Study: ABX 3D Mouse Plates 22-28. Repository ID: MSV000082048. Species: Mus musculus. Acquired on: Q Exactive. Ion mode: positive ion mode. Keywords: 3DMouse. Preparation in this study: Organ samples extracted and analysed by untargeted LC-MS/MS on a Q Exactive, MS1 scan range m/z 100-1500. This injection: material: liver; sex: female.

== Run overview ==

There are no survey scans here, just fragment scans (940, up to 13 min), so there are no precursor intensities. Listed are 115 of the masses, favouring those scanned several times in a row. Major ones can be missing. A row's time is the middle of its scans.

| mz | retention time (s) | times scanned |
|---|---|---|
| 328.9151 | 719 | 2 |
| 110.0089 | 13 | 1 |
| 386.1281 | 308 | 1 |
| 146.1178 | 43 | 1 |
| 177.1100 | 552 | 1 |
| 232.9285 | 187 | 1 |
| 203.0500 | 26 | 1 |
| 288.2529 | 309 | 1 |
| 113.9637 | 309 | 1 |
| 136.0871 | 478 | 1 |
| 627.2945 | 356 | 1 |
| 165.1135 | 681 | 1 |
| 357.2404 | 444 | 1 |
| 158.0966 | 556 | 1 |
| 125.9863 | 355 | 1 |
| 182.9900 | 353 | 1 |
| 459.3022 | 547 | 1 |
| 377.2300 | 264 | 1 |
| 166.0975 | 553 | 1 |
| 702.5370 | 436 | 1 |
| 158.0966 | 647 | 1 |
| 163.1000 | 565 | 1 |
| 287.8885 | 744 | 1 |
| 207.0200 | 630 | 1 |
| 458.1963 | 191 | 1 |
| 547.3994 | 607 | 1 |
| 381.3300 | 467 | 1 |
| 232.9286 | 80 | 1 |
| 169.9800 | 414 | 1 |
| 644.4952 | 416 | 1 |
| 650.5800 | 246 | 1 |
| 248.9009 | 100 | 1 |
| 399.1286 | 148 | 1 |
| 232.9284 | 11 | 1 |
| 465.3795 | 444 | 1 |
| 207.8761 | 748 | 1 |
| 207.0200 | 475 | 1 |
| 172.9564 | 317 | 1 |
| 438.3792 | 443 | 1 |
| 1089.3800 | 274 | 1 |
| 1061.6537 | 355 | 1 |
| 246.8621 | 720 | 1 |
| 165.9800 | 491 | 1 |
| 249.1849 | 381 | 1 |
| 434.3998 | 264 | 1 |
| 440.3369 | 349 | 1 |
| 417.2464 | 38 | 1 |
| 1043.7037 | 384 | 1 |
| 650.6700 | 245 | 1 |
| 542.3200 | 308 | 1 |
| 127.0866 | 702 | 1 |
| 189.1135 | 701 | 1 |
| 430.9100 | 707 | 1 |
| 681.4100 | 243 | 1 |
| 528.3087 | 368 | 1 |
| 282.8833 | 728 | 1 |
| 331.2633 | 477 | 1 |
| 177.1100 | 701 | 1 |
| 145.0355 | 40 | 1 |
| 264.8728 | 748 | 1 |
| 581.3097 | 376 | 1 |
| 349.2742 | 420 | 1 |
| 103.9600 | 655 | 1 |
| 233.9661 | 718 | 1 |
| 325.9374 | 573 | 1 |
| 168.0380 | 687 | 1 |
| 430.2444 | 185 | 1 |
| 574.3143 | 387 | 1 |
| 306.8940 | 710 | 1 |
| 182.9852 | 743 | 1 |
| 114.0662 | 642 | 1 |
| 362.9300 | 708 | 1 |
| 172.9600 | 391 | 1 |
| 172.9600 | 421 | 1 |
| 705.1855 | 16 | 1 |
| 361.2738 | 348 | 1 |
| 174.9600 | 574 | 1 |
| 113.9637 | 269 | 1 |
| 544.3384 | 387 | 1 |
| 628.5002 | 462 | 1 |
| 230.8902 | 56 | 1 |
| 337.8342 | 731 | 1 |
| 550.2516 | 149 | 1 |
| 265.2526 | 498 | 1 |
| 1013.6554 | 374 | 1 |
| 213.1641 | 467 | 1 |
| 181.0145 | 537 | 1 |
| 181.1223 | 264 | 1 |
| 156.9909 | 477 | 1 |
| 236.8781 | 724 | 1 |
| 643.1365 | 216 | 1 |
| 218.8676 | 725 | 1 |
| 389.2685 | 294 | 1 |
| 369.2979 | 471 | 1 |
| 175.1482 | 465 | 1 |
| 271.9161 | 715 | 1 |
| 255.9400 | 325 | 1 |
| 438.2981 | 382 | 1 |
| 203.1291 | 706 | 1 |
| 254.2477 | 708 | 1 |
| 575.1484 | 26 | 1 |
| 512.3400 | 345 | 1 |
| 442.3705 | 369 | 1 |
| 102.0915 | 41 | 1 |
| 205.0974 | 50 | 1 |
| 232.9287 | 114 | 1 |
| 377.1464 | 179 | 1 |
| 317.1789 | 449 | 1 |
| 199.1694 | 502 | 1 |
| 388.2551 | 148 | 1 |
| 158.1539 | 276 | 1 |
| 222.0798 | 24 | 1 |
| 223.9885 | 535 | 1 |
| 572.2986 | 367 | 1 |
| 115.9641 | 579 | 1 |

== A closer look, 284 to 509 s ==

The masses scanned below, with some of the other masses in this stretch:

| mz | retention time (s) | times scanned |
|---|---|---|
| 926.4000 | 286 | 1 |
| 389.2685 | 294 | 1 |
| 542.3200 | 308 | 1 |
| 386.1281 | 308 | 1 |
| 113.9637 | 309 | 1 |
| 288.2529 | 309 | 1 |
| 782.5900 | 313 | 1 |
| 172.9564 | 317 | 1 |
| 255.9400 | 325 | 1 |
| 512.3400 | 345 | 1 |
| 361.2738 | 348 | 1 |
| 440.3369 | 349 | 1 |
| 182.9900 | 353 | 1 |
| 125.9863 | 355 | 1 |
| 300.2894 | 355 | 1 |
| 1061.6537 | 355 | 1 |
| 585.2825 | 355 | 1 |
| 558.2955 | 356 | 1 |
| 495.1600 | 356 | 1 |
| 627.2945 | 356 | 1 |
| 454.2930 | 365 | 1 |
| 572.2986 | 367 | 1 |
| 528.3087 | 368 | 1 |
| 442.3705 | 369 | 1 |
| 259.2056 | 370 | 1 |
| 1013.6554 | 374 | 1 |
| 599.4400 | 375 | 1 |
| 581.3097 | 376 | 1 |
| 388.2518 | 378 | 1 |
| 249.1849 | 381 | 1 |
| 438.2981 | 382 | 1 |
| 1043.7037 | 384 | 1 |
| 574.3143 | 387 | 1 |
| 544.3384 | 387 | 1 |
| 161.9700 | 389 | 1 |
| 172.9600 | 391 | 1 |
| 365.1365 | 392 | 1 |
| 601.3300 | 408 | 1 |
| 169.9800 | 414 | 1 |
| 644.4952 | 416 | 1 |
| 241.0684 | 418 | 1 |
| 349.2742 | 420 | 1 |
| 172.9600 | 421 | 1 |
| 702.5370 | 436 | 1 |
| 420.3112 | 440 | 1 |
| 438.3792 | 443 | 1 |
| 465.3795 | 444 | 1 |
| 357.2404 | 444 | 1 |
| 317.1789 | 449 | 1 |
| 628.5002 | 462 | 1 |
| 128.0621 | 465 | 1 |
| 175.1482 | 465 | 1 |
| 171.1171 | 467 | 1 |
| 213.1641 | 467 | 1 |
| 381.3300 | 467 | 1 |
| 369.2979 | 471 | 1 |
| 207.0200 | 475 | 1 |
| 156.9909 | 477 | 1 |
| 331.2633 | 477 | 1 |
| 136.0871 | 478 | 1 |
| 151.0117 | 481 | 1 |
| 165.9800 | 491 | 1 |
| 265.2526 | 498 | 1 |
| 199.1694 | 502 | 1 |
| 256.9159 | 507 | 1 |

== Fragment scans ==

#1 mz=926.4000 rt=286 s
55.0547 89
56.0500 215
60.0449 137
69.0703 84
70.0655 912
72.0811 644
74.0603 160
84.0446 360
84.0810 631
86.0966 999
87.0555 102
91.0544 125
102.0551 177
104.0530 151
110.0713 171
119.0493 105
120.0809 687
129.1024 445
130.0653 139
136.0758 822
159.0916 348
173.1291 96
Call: Fragments with one fitting formula: 173.1291 C8H17N2O2+, 159.0916 C10H11N2+, 136.0758 C8H10NO+, 130.0653 C9H8N+, 129.1024 C6H13N2O+, 120.0809 C8H10N+, 110.0713 C5H8N3+, 102.0551 C4H8NO2+, 91.0544 C7H7+, 87.0555 C3H7N2O+, 86.0966 C5H12N+, 84.0810 C5H10N+, 84.0446 C4H6NO+, 74.0603 C3H8NO+, 72.0811 C4H10N+, 70.0655 C4H8N+, 69.0703 C5H9+, 60.0449 C2H6NO+, 56.0500 C3H6N+, 55.0547 C4H7+. Possible markers: 159.0916 (tryptophan immonium), 136.0758 (tyrosine immonium), 120.0809 (phenylalanine immonium).

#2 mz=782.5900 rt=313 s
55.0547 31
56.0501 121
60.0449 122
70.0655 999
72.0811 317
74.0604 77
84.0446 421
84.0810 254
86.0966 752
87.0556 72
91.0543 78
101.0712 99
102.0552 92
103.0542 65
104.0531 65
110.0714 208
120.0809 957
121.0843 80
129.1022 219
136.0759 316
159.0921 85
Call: Fragments with one fitting formula: 159.0921 C10H11N2+, 136.0759 C8H10NO+, 129.1022 C6H13N2O+, 120.0809 C8H10N+, 110.0714 C5H8N3+, 103.0542 C8H7+, 102.0552 C4H8NO2+, 101.0712 C4H9N2O+, 91.0543 C7H7+, 87.0556 C3H7N2O+, 86.0966 C5H12N+, 84.0810 C5H10N+, 84.0446 C4H6NO+, 74.0604 C3H8NO+, 72.0811 C4H10N+, 70.0655 C4H8N+, 60.0449 C2H6NO+, 56.0501 C3H6N+. Possible markers: 136.0759 (tyrosine immonium), 120.0809 (phenylalanine immonium), 110.0714 (histidine immonium).

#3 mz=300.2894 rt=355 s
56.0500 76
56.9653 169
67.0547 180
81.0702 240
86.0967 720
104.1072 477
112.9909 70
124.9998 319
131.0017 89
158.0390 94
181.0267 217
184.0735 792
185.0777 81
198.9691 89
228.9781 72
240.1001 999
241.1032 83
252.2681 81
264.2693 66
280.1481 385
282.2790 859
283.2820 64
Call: Mass differences fit H2O to 282.2790. Fragments with one fitting formula: 104.1072 C5H14NO+, 86.0967 C5H12N+, 81.0702 C6H9+, 67.0547 C5H7+, 56.0500 C3H6N+. Possible markers: 104.1072 (choline).

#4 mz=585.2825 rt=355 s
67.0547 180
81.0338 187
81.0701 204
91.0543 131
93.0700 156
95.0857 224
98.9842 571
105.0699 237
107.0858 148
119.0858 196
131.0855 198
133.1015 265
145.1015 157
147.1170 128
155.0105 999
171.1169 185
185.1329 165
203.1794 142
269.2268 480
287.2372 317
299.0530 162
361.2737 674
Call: A weak lead: LPI 20:4, C29H49O12P, [M+H-2H2O]+.
Peak assignments:
  m/z 67.0547 C5H7+
  m/z 81.0338 C5H5O+
  m/z 81.0701 C6H9+
  m/z 91.0543 C7H7+
  m/z 93.0700 C7H9+
  m/z 95.0857 C7H11+
  m/z 98.9842 H4O4P+
  m/z 105.0699 C8H9+
  m/z 107.0858 C8H11+
  m/z 119.0858 C9H11+
  m/z 131.0855 C10H11+
  m/z 133.1015 C10H13+
  m/z 145.1015 C11H13+
  m/z 147.1170 C11H15+
  m/z 155.0105 C3H8O5P+
  m/z 171.1169 C13H15+
  m/z 185.1329 C14H17+
  m/z 203.1794 C15H23+
  m/z 269.2268 C20H29+
  m/z 287.2372 C20H31O+
  m/z 299.0530 C9H16O9P+
  m/z 361.2737 C23H37O3+

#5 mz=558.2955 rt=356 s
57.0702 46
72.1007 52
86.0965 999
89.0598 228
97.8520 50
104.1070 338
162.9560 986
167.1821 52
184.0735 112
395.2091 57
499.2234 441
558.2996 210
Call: C26H50KNO7P+; most likely C26H50NO7P as [M+K]+. No structure assigned.
Peak assignments:
  m/z 57.0702 C4H9+
  m/z 86.0965 C5H12N+
  m/z 104.1070 C5H14NO+
  m/z 162.9560 C2H5KO4P+
  m/z 499.2234 C23H41KO7P+ loss of C3H9N
  m/z 558.2996 precursor

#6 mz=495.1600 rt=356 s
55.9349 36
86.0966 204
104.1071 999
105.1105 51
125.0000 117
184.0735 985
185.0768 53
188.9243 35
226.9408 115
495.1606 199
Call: Fragments with one fitting formula: 104.1071 C5H14NO+, 86.0966 C5H12N+. Possible markers: 104.1071 (choline).

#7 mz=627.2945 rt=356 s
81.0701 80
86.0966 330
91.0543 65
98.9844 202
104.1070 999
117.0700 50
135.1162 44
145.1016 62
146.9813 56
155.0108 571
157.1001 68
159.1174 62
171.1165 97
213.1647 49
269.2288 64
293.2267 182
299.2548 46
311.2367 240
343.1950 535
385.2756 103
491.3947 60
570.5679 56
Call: Fragments with one fitting formula: 171.1165 C13H15+, 159.1174 C12H15+, 145.1016 C11H13+, 117.0700 C9H9+, 104.1070 C5H14NO+, 91.0543 C7H7+, 86.0966 C5H12N+, 81.0701 C6H9+. Possible markers: 104.1070 (choline), 86.0966 (leucine or isoleucine immonium).

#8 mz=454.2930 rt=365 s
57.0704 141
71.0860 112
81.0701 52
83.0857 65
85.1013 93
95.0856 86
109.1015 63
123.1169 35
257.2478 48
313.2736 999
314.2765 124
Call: Fragments are those of a lysophosphatidylethanolamine. Mass fits LPE 16:0, C21H44NO7P, as [M+H]+.
Peak assignments:
  m/z 57.0704 C4H9+
  m/z 71.0860 C5H11+
  m/z 81.0701 C6H9+
  m/z 83.0857 C6H11+
  m/z 85.1013 C6H13+
  m/z 95.0856 C7H11+
  m/z 109.1015 C8H13+
  m/z 257.2478 C16H33O2+ loss of C5H12NO5P
  m/z 313.2736 C19H37O3+ loss of C2H8NO4P

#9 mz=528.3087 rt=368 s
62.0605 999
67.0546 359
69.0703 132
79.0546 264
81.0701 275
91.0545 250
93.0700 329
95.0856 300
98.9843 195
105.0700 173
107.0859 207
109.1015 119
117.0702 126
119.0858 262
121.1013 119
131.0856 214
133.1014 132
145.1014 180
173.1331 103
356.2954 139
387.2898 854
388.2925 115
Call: Fragments are those of a lysophosphatidylethanolamine. Mass fits LPE 22:5, C27H46NO7P, as [M+H]+.
Peak assignments:
  m/z 62.0605 C2H8NO+
  m/z 67.0546 C5H7+
  m/z 69.0703 C5H9+
  m/z 79.0546 C6H7+
  m/z 81.0701 C6H9+
  m/z 91.0545 C7H7+
  m/z 93.0700 C7H9+
  m/z 95.0856 C7H11+
  m/z 98.9843 H4O4P+
  m/z 105.0700 C8H9+
  m/z 107.0859 C8H11+
  m/z 109.1015 C8H13+
  m/z 117.0702 C9H9+
  m/z 119.0858 C9H11+
  m/z 121.1013 C9H13+
  m/z 131.0856 C10H11+
  m/z 133.1014 C10H13+
  m/z 145.1014 C11H13+
  m/z 173.1331 C13H17+
  m/z 356.2954 C24H38NO+ loss of C3H9O6P
  m/z 387.2898 C25H39O3+ loss of C2H8NO4P

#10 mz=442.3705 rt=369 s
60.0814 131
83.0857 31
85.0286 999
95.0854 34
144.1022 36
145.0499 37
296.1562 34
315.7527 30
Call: Fragments with one fitting formula: 85.0286 C4H5O2+, 60.0814 C3H10N+. Possible markers: 85.0286 (the acylcarnitine marker).

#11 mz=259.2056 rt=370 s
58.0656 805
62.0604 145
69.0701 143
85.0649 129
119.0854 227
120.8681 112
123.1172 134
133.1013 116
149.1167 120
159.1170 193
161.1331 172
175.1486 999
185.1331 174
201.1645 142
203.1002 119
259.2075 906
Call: Composition C18H27O+; not identified further.
Peak assignments:
  m/z 69.0701 C5H9+ loss of C13H18O
  m/z 85.0649 C5H9O+ loss of C13H18
  m/z 119.0854 C9H11+ loss of C9H16O
  m/z 123.1172 C9H15+ loss of C9H12O
  m/z 133.1013 C10H13+ loss of C8H14O
  m/z 159.1170 C12H15+ loss of C6H12O
  m/z 161.1331 C12H17+ loss of C6H10O
  m/z 175.1486 C13H19+ loss of C5H8O
  m/z 185.1331 C14H17+ loss of C4H10O
  m/z 201.1645 C15H21+ loss of C3H6O
  m/z 259.2075 precursor

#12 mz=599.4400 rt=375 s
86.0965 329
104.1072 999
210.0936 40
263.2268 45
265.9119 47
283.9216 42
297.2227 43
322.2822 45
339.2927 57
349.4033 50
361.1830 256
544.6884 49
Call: Fragments with one fitting formula: 104.1072 C5H14NO+, 86.0965 C5H12N+. Possible markers: 104.1072 (choline), 86.0965 (leucine or isoleucine immonium).

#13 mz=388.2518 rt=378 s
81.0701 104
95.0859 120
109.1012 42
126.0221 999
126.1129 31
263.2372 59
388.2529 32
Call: Probably FA 18:2 amide of taurine, C20H37NO4S, as [M+H]+.
Peak assignments:
  m/z 81.0701 C6H9+
  m/z 95.0859 C7H11+
  m/z 109.1012 C8H13+
  m/z 126.0221 C2H8NO3S+
  m/z 263.2372 C18H31O+ loss of C2H7NO3S
  m/z 388.2529 precursor

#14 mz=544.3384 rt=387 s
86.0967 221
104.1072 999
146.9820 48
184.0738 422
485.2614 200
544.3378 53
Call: A weak lead: LPC 20:4, C28H50NO7P, [M+H]+.
Peak assignments:
  m/z 86.0967 C5H12N+
  m/z 104.1072 C5H14NO+
  m/z 184.0738 C5H15NO4P+
  m/z 544.3378 precursor

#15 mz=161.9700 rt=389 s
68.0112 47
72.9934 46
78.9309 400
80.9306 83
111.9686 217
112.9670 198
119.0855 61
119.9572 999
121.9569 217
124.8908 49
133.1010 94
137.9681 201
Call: Reads as inorganic or metal-containing ion.

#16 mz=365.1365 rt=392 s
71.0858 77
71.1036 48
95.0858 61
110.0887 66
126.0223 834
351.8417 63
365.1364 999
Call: Fragments with one fitting formula: 95.0858 C7H11+, 71.0858 C5H11+.

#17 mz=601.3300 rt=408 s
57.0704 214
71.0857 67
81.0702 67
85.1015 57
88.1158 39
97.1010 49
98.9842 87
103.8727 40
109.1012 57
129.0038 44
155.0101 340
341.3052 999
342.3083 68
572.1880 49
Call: Fragments with one fitting formula: 109.1012 C8H13+, 85.1015 C6H13+, 81.0702 C6H9+, 71.0857 C5H11+, 57.0704 C4H9+. Ranked ion formulas (unconfirmed): C34H50O7P+, score 0.26.

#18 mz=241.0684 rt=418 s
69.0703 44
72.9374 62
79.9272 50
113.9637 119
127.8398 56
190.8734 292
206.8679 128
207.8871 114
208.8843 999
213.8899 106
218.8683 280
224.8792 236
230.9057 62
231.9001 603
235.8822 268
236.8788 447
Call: Reads as inorganic or metal-containing ion.

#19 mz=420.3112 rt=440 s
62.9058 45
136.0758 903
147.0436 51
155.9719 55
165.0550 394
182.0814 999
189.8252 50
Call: [M+H]+ of C25H41NO4; probably Tyr-C16:0, CCCCCCCCCCCCCCCC(=O)NC(Cc1ccc(O)cc1)C(=O)O or a near isomer.
Peak assignments:
  m/z 136.0758 C8H10NO+
  m/z 147.0436 C9H7O2+
  m/z 165.0550 C9H9O3+
  m/z 182.0814 C9H12NO3+

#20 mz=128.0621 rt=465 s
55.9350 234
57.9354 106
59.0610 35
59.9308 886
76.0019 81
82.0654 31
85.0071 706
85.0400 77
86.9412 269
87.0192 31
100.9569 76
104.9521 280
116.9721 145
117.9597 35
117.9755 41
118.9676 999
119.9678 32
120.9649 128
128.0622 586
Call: Reads as inorganic or metal-containing ion. A better scan would help confirm this.

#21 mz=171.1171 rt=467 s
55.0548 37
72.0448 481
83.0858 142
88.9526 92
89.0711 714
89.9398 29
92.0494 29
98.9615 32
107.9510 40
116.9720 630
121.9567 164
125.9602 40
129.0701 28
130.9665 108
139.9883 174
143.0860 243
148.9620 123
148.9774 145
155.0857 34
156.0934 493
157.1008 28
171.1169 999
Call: Tentative composition C13H15+. May be an in-source fragment.

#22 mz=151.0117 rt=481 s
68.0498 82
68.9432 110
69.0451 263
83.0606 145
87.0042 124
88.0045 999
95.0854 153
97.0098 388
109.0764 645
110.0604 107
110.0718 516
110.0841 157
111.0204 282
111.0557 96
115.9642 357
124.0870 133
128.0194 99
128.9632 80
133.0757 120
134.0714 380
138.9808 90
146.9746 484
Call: Unknown.

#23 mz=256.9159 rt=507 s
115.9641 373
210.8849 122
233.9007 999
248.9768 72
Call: Reads as inorganic or metal-containing ion.

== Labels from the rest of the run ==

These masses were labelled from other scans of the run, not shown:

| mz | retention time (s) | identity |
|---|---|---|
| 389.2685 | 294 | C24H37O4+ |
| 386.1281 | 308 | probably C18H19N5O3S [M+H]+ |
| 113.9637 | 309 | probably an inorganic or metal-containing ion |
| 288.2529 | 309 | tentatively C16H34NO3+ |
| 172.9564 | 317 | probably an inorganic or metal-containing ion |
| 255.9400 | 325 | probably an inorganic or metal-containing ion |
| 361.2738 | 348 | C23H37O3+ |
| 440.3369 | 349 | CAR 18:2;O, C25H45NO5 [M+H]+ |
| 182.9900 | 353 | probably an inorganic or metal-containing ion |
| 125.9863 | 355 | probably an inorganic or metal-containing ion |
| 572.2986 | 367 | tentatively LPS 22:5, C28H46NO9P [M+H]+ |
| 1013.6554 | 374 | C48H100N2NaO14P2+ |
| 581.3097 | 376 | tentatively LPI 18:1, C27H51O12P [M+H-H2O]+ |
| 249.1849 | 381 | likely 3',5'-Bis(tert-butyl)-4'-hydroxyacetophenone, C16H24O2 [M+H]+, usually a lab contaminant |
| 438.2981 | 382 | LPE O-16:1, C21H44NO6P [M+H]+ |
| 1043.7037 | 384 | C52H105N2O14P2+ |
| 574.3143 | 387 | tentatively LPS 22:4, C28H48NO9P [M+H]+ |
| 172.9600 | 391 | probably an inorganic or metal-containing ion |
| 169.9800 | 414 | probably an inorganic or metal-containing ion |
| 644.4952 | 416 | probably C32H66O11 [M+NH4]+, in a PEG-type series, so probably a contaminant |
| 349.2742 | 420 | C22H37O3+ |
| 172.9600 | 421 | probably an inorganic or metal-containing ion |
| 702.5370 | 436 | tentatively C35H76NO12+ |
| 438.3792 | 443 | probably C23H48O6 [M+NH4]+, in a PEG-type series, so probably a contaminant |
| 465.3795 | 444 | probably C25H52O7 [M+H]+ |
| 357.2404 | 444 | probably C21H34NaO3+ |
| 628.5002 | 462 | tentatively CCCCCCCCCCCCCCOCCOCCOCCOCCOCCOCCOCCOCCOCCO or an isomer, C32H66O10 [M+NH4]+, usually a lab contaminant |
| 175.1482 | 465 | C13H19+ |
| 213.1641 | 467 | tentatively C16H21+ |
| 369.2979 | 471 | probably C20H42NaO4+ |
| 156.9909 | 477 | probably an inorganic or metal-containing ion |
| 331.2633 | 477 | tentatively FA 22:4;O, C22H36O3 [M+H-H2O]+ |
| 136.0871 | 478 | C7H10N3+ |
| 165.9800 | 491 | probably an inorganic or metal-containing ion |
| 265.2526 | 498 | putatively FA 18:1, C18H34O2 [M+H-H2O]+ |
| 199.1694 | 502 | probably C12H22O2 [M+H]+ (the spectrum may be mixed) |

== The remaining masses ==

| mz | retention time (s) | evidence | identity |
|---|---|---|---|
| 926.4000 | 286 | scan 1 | unknown |
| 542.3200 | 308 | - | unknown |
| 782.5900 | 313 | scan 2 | unknown |
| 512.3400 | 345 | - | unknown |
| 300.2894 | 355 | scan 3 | unknown |
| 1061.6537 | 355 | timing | probably [2M+Na]+ of the molecule that gives 558.2955 (C26H50NO7P) |
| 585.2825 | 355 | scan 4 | tentatively LPI 20:4, C29H49O12P [M+H-2H2O]+ |
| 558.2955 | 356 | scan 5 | probably C26H50NO7P [M+K]+ |
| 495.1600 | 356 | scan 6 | unknown |
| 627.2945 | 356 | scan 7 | unknown |
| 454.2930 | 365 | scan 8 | LPE 16:0, C21H44NO7P [M+H]+ |
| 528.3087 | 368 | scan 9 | LPE 22:5, C27H46NO7P [M+H]+ |
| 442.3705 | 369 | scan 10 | unknown |
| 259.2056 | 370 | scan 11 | C18H27O+ |
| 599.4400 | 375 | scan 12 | unknown |
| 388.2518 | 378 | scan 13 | likely FA 18:2 amide of taurine, C20H37NO4S [M+H]+ |
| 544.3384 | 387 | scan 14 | tentatively LPC 20:4, C28H50NO7P [M+H]+ |
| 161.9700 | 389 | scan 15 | probably an inorganic or metal-containing ion |
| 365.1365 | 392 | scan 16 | unknown |
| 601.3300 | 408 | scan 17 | unknown |
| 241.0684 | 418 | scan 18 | probably an inorganic or metal-containing ion |
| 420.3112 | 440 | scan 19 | likely Tyr-C16:0 or an isomer, C25H41NO4 [M+H]+ |
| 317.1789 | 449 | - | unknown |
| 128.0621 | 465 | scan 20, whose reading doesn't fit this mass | unknown |
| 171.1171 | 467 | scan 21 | tentatively C13H15+ |
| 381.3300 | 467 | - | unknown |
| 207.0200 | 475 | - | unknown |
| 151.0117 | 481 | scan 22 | unknown |
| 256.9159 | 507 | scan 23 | probably an inorganic or metal-containing ion |

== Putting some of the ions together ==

- At 356 s, 2 masses probably come from one molecule, C26H50NO7P: 558.2955 [M+K]+ and 1061.6537 [2M+Na]+.